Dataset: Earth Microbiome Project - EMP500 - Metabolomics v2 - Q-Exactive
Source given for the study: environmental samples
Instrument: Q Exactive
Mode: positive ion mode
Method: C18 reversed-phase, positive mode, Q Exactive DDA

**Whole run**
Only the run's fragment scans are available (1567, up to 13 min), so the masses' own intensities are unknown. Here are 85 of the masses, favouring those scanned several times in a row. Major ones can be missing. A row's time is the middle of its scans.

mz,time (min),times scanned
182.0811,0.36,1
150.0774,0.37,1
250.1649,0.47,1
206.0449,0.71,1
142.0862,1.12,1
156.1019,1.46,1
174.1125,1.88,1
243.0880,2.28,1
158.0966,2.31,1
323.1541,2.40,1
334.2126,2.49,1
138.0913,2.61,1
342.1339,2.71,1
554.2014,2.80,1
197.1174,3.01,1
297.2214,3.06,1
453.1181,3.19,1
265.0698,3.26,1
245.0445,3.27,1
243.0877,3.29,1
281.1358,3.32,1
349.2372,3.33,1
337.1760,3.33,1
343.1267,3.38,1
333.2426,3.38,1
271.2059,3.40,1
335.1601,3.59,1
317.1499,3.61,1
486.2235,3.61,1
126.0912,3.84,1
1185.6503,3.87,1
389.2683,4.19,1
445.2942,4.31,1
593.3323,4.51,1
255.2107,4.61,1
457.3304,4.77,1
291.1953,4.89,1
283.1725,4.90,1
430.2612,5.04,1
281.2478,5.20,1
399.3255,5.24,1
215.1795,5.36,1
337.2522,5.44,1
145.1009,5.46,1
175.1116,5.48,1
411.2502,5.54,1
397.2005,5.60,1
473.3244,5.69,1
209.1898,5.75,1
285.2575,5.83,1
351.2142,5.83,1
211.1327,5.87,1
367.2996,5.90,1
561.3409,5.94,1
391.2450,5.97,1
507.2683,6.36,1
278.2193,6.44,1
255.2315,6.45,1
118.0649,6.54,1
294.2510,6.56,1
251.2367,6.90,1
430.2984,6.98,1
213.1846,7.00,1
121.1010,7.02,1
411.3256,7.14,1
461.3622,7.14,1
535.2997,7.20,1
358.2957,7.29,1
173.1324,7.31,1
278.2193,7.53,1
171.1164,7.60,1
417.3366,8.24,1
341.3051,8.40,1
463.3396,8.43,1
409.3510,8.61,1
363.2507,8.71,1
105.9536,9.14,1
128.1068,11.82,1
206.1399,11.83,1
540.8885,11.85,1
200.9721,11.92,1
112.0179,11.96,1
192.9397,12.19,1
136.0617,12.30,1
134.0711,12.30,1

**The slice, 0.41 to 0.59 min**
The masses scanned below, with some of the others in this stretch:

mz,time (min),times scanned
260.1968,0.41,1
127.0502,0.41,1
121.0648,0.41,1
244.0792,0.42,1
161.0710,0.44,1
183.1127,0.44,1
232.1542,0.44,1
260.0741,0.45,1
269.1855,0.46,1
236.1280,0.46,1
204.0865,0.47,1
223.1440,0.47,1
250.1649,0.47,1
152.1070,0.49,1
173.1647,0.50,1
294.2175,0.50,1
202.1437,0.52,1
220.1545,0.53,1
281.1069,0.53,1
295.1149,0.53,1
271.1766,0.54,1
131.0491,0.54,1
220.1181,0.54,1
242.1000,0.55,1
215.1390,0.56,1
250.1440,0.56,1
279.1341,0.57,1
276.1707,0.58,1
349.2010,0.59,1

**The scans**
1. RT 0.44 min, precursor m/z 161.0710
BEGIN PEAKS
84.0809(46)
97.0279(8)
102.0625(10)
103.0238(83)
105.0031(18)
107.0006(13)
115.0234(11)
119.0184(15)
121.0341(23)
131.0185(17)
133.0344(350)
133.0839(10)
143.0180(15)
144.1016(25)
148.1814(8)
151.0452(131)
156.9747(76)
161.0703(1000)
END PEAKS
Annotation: Low-mass fragments fit 84.0809 C5H10N+. Formula: undetermined. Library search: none.

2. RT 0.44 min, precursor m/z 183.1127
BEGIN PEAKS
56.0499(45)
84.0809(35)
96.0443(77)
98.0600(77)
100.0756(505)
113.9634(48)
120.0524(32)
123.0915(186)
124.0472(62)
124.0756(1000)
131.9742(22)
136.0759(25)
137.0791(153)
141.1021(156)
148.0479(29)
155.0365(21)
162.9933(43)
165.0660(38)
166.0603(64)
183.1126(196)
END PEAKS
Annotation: The ion is C9H15N2O2+.
Peak formulas, by exact mass: 56.0499 = C3H6N+ loss of C6H9NO2 | 96.0443 = C5H6NO+ loss of C4H9NO | 98.0600 = C5H8NO+ loss of C4H7NO | 100.0756 = C5H10NO+ loss of C4H5NO | 123.0915 = C7H11N2+ loss of C2H4O2 | 124.0756 = C7H10NO+ loss of C2H5NO | 141.1021 = C7H13N2O+ loss of C2H2O | 183.1126 = C9H15N2O2+ (precursor)

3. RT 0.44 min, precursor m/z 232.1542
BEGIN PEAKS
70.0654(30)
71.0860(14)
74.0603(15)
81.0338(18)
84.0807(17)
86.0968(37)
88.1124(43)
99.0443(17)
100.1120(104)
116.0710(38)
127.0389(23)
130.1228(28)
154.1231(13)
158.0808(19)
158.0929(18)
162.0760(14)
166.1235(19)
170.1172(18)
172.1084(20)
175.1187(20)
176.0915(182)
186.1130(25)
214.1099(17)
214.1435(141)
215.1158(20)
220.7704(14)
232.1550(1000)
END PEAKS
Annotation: The ion is C11H22NO4+.
Peak formulas, by exact mass: 70.0654 = C4H8N+ loss of C7H14O4 | 71.0860 = C5H11+ loss of C6H11NO4 | 74.0603 = C3H8NO+ loss of C8H14O3 | 81.0338 = C5H5O+ | 84.0807 = C5H10N+ loss of C6H12O4 | 86.0968 = C5H12N+ loss of C6H10O4 | 88.1124 = C5H14N+ loss of C6H8O4 | 99.0443 = C5H7O2+ loss of C6H15NO2 | 100.1120 = C6H14N+ loss of C5H8O4 | 116.0710 = C5H10NO2+ loss of C6H12O2 | 127.0389 = C6H7O3+ | 130.1228 = C7H16NO+ loss of C4H6O3 | 154.1231 = C9H16NO+ loss of C2H6O3 | 158.0808 = C7H12NO3+ loss of C4H10O | 162.0760 = C6H12NO4+ loss of C5H10 | 166.1235 = C10H16NO+ | 170.1172 = C9H16NO2+ loss of C2H6O2 | 176.0915 = C7H14NO4+ loss of C4H8 | 186.1130 = C9H16NO3+ loss of C2H6O | 214.1435 = C11H20NO3+ loss of H2O | 232.1550 = C11H22NO4+ (precursor)

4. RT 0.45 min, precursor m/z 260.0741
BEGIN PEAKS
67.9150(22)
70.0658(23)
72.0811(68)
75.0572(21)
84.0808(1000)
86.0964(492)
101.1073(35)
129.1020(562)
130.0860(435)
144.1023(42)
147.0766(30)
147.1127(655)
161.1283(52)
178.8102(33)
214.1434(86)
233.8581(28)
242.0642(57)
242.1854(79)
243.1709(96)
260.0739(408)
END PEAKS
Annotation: Ion C8H15NNaO7+, likely [M+Na]+ of C8H15NO7; structure open. Likely class: Carboxylic acids and derivatives.
Possible structures for C8H15NO7 [M+Na]+ (probability): CC(NC(=O)C(O)C(O)C(O)CO)C(=O)O (in silico), p=0.17 | other, p=0.83
Peak formulas, by exact mass: 72.0811 = C4H10N+ loss of C4H5NaO7 | 84.0808 = C5H10N+ loss of C3H5NaO7 | 86.0964 = C5H12N+ loss of C3H3NaO7 | 130.0860 = C6H12NO2+ loss of C2H3NaO5 | 242.0642 = C8H13NNaO6+ loss of H2O | 260.0739 = C8H15NNaO7+ (precursor)

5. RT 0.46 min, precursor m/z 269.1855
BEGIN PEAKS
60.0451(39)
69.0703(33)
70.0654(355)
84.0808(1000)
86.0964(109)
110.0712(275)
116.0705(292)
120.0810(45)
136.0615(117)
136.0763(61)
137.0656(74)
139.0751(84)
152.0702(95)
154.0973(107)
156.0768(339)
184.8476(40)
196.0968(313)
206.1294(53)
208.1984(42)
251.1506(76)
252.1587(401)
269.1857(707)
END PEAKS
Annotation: Best ion formula, uncertain: C14H25N2O3+.
Peak formulas, by exact mass: 70.0654 = C4H8N+ loss of C10H17NO3 | 84.0808 = C5H10N+ loss of C9H15NO3 | 86.0964 = C5H12N+ loss of C9H13NO3 | 116.0705 = C5H10NO2+ loss of C9H15NO | 120.0810 = C8H10N+ loss of C6H15NO3 | 136.0763 = C8H10NO+ loss of C6H15NO2 | 139.0751 = C8H11O2+ loss of C6H14N2O | 152.0702 = C8H10NO2+ loss of C6H15NO | 196.0968 = C10H14NO3+ loss of C4H11N | 252.1587 = C14H22NO3+ loss of NH3 | 269.1857 = C14H25N2O3+ (precursor)

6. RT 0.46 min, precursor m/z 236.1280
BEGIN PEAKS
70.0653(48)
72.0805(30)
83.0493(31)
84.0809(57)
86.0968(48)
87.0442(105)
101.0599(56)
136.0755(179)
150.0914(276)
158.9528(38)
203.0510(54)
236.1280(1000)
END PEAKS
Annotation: Best ion formula, uncertain: C13H18NO3+.
Peak formulas, by exact mass: 70.0653 = C4H8N+ loss of C9H10O3 | 72.0805 = C4H10N+ loss of C9H8O3 | 83.0493 = C5H7O+ loss of C8H11NO2 | 84.0809 = C5H10N+ loss of C8H8O3 | 86.0968 = C5H12N+ loss of C8H6O3 | 87.0442 = C4H7O2+ loss of C9H11NO | 101.0599 = C5H9O2+ loss of C8H9NO | 136.0755 = C8H10NO+ loss of C5H8O2 | 150.0914 = C9H12NO+ loss of C4H6O2 | 236.1280 = C13H18NO3+ (precursor)

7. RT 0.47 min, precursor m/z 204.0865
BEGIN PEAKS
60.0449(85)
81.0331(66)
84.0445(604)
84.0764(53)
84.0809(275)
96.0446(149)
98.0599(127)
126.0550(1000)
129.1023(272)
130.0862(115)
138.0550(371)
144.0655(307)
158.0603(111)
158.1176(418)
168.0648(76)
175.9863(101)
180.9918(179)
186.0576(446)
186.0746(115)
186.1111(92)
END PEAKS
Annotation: [M+H-H2O]+ of C8H15NO6; probably N-acetylglucosamine, CC(=O)NC1C(O)OC(CO)C(O)C1O or a near isomer. Likely class: Organooxygen compounds.
Possible structures for C8H15NO6 [M+H-H2O]+ (probability): N-acetylglucosamine, CC(=O)NC1C(O)OC(CO)C(O)C1O, p=0.21 | N-Acetyl-D-Mannosamine, CC(=O)NC(C=O)C(O)C(O)C(O)CO, p=0.05 | other, p=0.74
Peak formulas, by exact mass: 60.0449 = C2H6NO+ loss of C6H8O4 | 81.0331 = C5H5O+ loss of C3H9NO4 | 84.0445 = C4H6NO+ loss of C4H8O4 | 84.0809 = C5H10N+ loss of C3H4O5 | 96.0446 = C5H6NO+ loss of C3H8O4 | 98.0599 = C5H8NO+ loss of C3H6O4 | 126.0550 = C6H8NO2+ loss of C2H6O3 | 130.0862 = C6H12NO2+ loss of C2H2O3 | 138.0550 = C7H8NO2+ | 144.0655 = C6H10NO3+ loss of C2H4O2 | 168.0648 = C8H10NO3+ loss of 2 H2O

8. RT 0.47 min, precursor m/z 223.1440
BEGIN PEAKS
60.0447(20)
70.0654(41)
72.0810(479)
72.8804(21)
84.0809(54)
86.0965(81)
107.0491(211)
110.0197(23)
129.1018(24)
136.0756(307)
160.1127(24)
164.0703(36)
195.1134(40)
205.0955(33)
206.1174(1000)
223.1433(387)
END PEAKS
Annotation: The ion is C12H19N2O2+. Likely class: Benzene and substituted derivatives.
Peak formulas, by exact mass: 70.0654 = C4H8N+ loss of C8H11NO2 | 72.0810 = C4H10N+ loss of C8H9NO2 | 84.0809 = C5H10N+ loss of C7H9NO2 | 86.0965 = C5H12N+ loss of C7H7NO2 | 107.0491 = C7H7O+ loss of C5H12N2O | 136.0756 = C8H10NO+ loss of C4H9NO | 206.1174 = C12H16NO2+ loss of NH3 | 223.1433 = C12H19N2O2+ (precursor)

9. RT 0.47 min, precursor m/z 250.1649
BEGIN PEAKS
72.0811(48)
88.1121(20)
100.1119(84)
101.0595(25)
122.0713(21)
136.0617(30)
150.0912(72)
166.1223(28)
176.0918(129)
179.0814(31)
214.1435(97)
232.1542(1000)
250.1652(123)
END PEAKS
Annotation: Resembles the [M+H]+ spectrum of *NC(C=O)C(O)C(O)C(O)CO with * = one 10:1 alkyl chain (m/z 318.2275); the precursor differs by -C5H8. Ion C11H24NO5+, neutral C11H23NO5. Treat the relationship as a lead only.
Peak formulas, by exact mass: 88.1121 = C5H14N+ loss of C6H10O5 | 100.1119 = C6H14N+ loss of C5H10O5 | 166.1223 = C10H16NO+ | 176.0918 = C7H14NO4+ loss of C4H10O | 214.1435 = C11H20NO3+ loss of 2 H2O | 232.1542 = C11H22NO4+ loss of H2O | 250.1652 = C11H24NO5+ (precursor)

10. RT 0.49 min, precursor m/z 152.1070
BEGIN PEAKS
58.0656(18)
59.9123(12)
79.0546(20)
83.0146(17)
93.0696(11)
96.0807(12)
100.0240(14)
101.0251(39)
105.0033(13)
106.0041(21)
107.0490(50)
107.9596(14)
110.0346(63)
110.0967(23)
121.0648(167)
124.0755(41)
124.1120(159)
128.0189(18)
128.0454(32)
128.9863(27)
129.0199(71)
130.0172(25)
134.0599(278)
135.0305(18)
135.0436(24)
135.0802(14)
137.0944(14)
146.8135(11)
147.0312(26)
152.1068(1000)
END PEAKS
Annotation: The ion is C9H14NO+. A better scan would help confirm this.

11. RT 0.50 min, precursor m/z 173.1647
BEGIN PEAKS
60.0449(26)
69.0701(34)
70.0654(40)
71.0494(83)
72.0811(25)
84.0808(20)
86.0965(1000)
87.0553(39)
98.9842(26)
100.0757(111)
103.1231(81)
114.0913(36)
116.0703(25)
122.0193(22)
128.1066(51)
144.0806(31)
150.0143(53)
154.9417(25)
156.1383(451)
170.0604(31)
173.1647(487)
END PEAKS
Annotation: Ion C9H21N2O+, likely [M+H]+ of C9H20N2O; structure open. Likely class: Carboximidic acids and derivatives.
Possible structures for C9H20N2O [M+H]+ (probability): N-(5-aminopentyl)butanamide, CCCC(=O)NCCCCCN (in silico), p=0.11 | N-(5-aminopentyl)-2-methylpropanamide, CC(C)C(=O)NCCCCCN, p=0.05 | other, p=0.84
Peak formulas, by exact mass: 71.0494 = C4H7O+ loss of C5H14N2 | 86.0965 = C5H12N+ loss of C4H9NO | 100.0757 = C5H10NO+ loss of C4H11N | 103.1231 = C5H15N2+ loss of C4H6O | 128.1066 = C7H14NO+ loss of C2H7N | 156.1383 = C9H18NO+ loss of NH3 | 173.1647 = C9H21N2O+ (precursor)

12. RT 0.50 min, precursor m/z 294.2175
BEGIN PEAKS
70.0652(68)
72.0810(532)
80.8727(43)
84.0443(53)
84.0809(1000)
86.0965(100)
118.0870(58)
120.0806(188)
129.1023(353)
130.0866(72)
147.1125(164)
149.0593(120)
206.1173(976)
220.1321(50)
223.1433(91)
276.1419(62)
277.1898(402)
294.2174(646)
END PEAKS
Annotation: Ion C16H28N3O2+, likely [M+H]+ of C16H27N3O2; structure open. A better scan would help confirm this.
Peak formulas, by exact mass: 70.0652 = C4H8N+ | 72.0810 = C4H10N+ | 84.0443 = C4H6NO+ | 84.0809 = C5H10N+ | 86.0965 = C5H12N+ | 118.0870 = C5H12NO2+ loss of C11H16N2 | 120.0806 = C8H10N+ loss of C8H18N2O2 | 129.1023 = C6H13N2O+ loss of C10H15NO | 130.0866 = C6H12NO2+ loss of C10H16N2 | 147.1125 = C6H15N2O2+ loss of C10H13N | 149.0593 = C9H9O2+ loss of C7H19N3 | 206.1173 = C12H16NO2+ loss of C4H12N2 | 220.1321 = C13H18NO2+ loss of C3H10N2 | 223.1433 = C12H19N2O2+ loss of C4H9N | 294.2174 = C16H28N3O2+ (precursor)

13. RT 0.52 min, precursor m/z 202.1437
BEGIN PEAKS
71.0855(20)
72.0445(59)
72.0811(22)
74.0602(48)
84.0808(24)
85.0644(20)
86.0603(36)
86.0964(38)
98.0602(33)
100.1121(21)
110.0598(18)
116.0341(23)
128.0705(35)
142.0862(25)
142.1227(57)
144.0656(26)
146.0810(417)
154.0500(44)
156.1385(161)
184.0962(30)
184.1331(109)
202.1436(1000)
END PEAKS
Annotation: The ion is C10H20NO3+.
Peak formulas, by exact mass: 71.0855 = C5H11+ loss of C5H9NO3 | 72.0445 = C3H6NO+ loss of C7H14O2 | 72.0811 = C4H10N+ loss of C6H10O3 | 74.0602 = C3H8NO+ loss of C7H12O2 | 84.0808 = C5H10N+ loss of C5H10O3 | 85.0644 = C5H9O+ loss of C5H11NO2 | 86.0603 = C4H8NO+ loss of C6H12O2 | 86.0964 = C5H12N+ loss of C5H8O3 | 98.0602 = C5H8NO+ loss of C5H12O2 | 100.1121 = C6H14N+ loss of C4H6O3 | 110.0598 = C6H8NO+ | 116.0341 = C4H6NO3+ loss of C6H14 | 128.0705 = C6H10NO2+ loss of C4H10O | 142.0862 = C7H12NO2+ loss of C3H8O | 142.1227 = C8H16NO+ loss of C2H4O2 | 144.0656 = C6H10NO3+ loss of C4H10 | 146.0810 = C6H12NO3+ loss of C4H8 | 156.1385 = C9H18NO+ loss of CH2O2 | 184.1331 = C10H18NO2+ loss of H2O | 202.1436 = C10H20NO3+ (precursor)

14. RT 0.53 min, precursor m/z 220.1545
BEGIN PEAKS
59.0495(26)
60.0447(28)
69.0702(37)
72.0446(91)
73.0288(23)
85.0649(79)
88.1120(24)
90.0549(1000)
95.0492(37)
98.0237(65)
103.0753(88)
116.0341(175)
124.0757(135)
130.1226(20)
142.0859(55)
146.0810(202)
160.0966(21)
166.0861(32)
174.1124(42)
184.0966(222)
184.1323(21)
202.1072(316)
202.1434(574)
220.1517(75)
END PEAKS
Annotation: Ion C10H22NO4+, likely [M+H]+ of C10H21NO4; structure open.
Peak formulas, by exact mass: 72.0446 = C3H6NO+ loss of C7H16O3 | 85.0649 = C5H9O+ loss of C5H13NO3 | 90.0549 = C3H8NO2+ loss of C7H14O2 | 98.0237 = C4H4NO2+ | 103.0753 = C5H11O2+ loss of C5H11NO2 | 116.0341 = C4H6NO3+ | 124.0757 = C7H10NO+ | 142.0859 = C7H12NO2+ | 146.0810 = C6H12NO3+ loss of C4H10O | 174.1124 = C8H16NO3+ loss of C2H6O | 202.1434 = C10H20NO3+ loss of H2O | 220.1517 = C10H22NO4+ (precursor)

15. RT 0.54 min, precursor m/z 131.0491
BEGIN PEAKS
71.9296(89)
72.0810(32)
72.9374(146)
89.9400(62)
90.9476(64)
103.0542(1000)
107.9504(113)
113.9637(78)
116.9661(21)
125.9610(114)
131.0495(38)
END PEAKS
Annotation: [M+H-H2O]+, C9H8O2, O=C(O)C=Cc1ccccc1, Cinnamic acid [level 2]. Class: Phenylpropanoids and polyketides / Cinnamic acids and derivatives.
Peak formulas, by exact mass: 103.0542 = C8H7+ loss of CO | 131.0495 = C9H7O+ (precursor)

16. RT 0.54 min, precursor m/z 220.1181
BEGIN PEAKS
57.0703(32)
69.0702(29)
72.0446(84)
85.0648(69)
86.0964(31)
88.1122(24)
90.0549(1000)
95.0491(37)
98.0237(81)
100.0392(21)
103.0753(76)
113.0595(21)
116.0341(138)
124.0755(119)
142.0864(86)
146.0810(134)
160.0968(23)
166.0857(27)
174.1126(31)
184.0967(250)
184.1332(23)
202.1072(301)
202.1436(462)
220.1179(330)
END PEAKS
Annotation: Neutral formula C9H17NO5 ([M+H]+); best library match pantothenic acid, SMILES CC(C)(CO)C(O)C(=O)NCCC(=O)O. (Organic oxygen compounds > Organooxygen compounds).
Peak formulas, by exact mass: 57.0703 = C4H9+ loss of C5H9NO5 | 69.0702 = C5H9+ loss of C4H9NO5 | 72.0446 = C3H6NO+ loss of C6H12O4 | 85.0648 = C5H9O+ loss of C4H9NO4 | 86.0964 = C5H12N+ loss of C4H6O5 | 90.0549 = C3H8NO2+ loss of C6H10O3 | 95.0491 = C6H7O+ | 98.0237 = C4H4NO2+ | 100.0392 = C4H6NO2+ loss of C5H12O3 | 103.0753 = C5H11O2+ (piece *C(O)C(C)(C)CO) | 113.0595 = C6H9O2+ loss of C3H9NO3 | 116.0341 = C4H6NO3+ (piece *C(=O)NCCC(=O)O) | 124.0755 = C7H10NO+ | 142.0864 = C7H12NO2+ loss of C2H6O3 | 160.0968 = C7H14NO3+ (piece *CNC(=O)C(O)C(C)(C)CO) | 166.0857 = C9H12NO2+ loss of 3 H2O | 174.1126 = C8H16NO3+ loss of CH2O2 | 184.0967 = C9H14NO3+ loss of 2 H2O | 202.1072 = C9H16NO4+ loss of H2O | 220.1179 = C9H18NO5+ (precursor)

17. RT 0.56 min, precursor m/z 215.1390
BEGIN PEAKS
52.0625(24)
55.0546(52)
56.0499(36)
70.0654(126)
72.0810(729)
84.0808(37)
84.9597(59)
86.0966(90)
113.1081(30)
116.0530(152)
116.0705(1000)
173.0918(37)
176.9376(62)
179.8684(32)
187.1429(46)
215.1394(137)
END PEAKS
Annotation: [M+H]+, C10H18N2O3, CC(C)C(N)C(=O)N1CCCC1C(=O)O, Valylproline [level 2] Regioisomers cannot be ruled out by MS2. (Organic acids and derivatives > Carboxylic acids and derivatives).
Peak formulas, by exact mass: 55.0546 = C4H7+ loss of C6H12N2O3 | 70.0654 = C4H8N+ pyrrolinium (proline/pyrrolidine immonium) | 72.0810 = C4H10N+ valine immonium | 84.0808 = C5H10N+ loss of C5H9NO3 | 86.0966 = C5H12N+ loss of C5H7NO3 | 116.0705 = C5H10NO2+ (piece *N1CCCC1C(=O)O) | 215.1394 = C10H19N2O3+ (precursor)

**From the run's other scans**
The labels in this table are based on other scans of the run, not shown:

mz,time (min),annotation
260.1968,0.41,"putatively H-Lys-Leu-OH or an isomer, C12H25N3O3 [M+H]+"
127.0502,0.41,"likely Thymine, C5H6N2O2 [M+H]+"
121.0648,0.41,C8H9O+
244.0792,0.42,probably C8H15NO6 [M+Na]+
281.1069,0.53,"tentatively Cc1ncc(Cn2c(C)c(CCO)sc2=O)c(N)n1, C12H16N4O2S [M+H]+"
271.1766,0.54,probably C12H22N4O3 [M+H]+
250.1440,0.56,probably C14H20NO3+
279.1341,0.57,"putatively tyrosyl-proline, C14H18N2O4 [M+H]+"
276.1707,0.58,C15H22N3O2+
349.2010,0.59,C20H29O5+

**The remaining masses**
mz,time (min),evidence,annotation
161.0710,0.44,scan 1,unassigned
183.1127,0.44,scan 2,C9H15N2O2+
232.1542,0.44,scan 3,C11H22NO4+
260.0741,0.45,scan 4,probably C8H15NO7 [M+Na]+
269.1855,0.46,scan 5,tentatively C14H25N2O3+
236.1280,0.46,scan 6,tentatively C13H18NO3+
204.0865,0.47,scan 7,"likely N-acetylglucosamine or an isomer, C8H15NO6 [M+H-H2O]+"
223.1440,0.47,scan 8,C12H19N2O2+
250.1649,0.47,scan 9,probably C11H23NO5 [M+H]+
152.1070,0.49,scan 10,probably C9H14NO+
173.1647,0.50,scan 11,probably C9H20N2O [M+H]+
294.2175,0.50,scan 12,probably C16H27N3O2 [M+H]+
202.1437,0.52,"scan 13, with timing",probably [M+H-H2O]+ of the molecule that gives 220.1545 (C10H21NO4)
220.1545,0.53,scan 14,probably C10H21NO4 [M+H]+
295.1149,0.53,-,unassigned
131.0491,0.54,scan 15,"putatively Cinnamic acid, C9H8O2 [M+H-H2O]+"
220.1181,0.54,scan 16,"putatively pantothenic acid, C9H17NO5 [M+H]+"
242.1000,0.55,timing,probably [M+Na]+ of the molecule that gives 220.1181 (putatively pantothenic acid)
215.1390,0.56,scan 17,"putatively Valylproline, C10H18N2O3 [M+H]+"

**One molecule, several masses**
- At 0.53 min, 2 masses probably come from one molecule, C10H21NO4: 220.1545 [M+H]+ and 202.1437 [M+H-H2O]+.
- At 0.54 min, 2 masses probably come from one molecule, putatively pantothenic acid (C9H17NO5): 220.1181 [M+H]+ and 242.1000 [M+Na]+.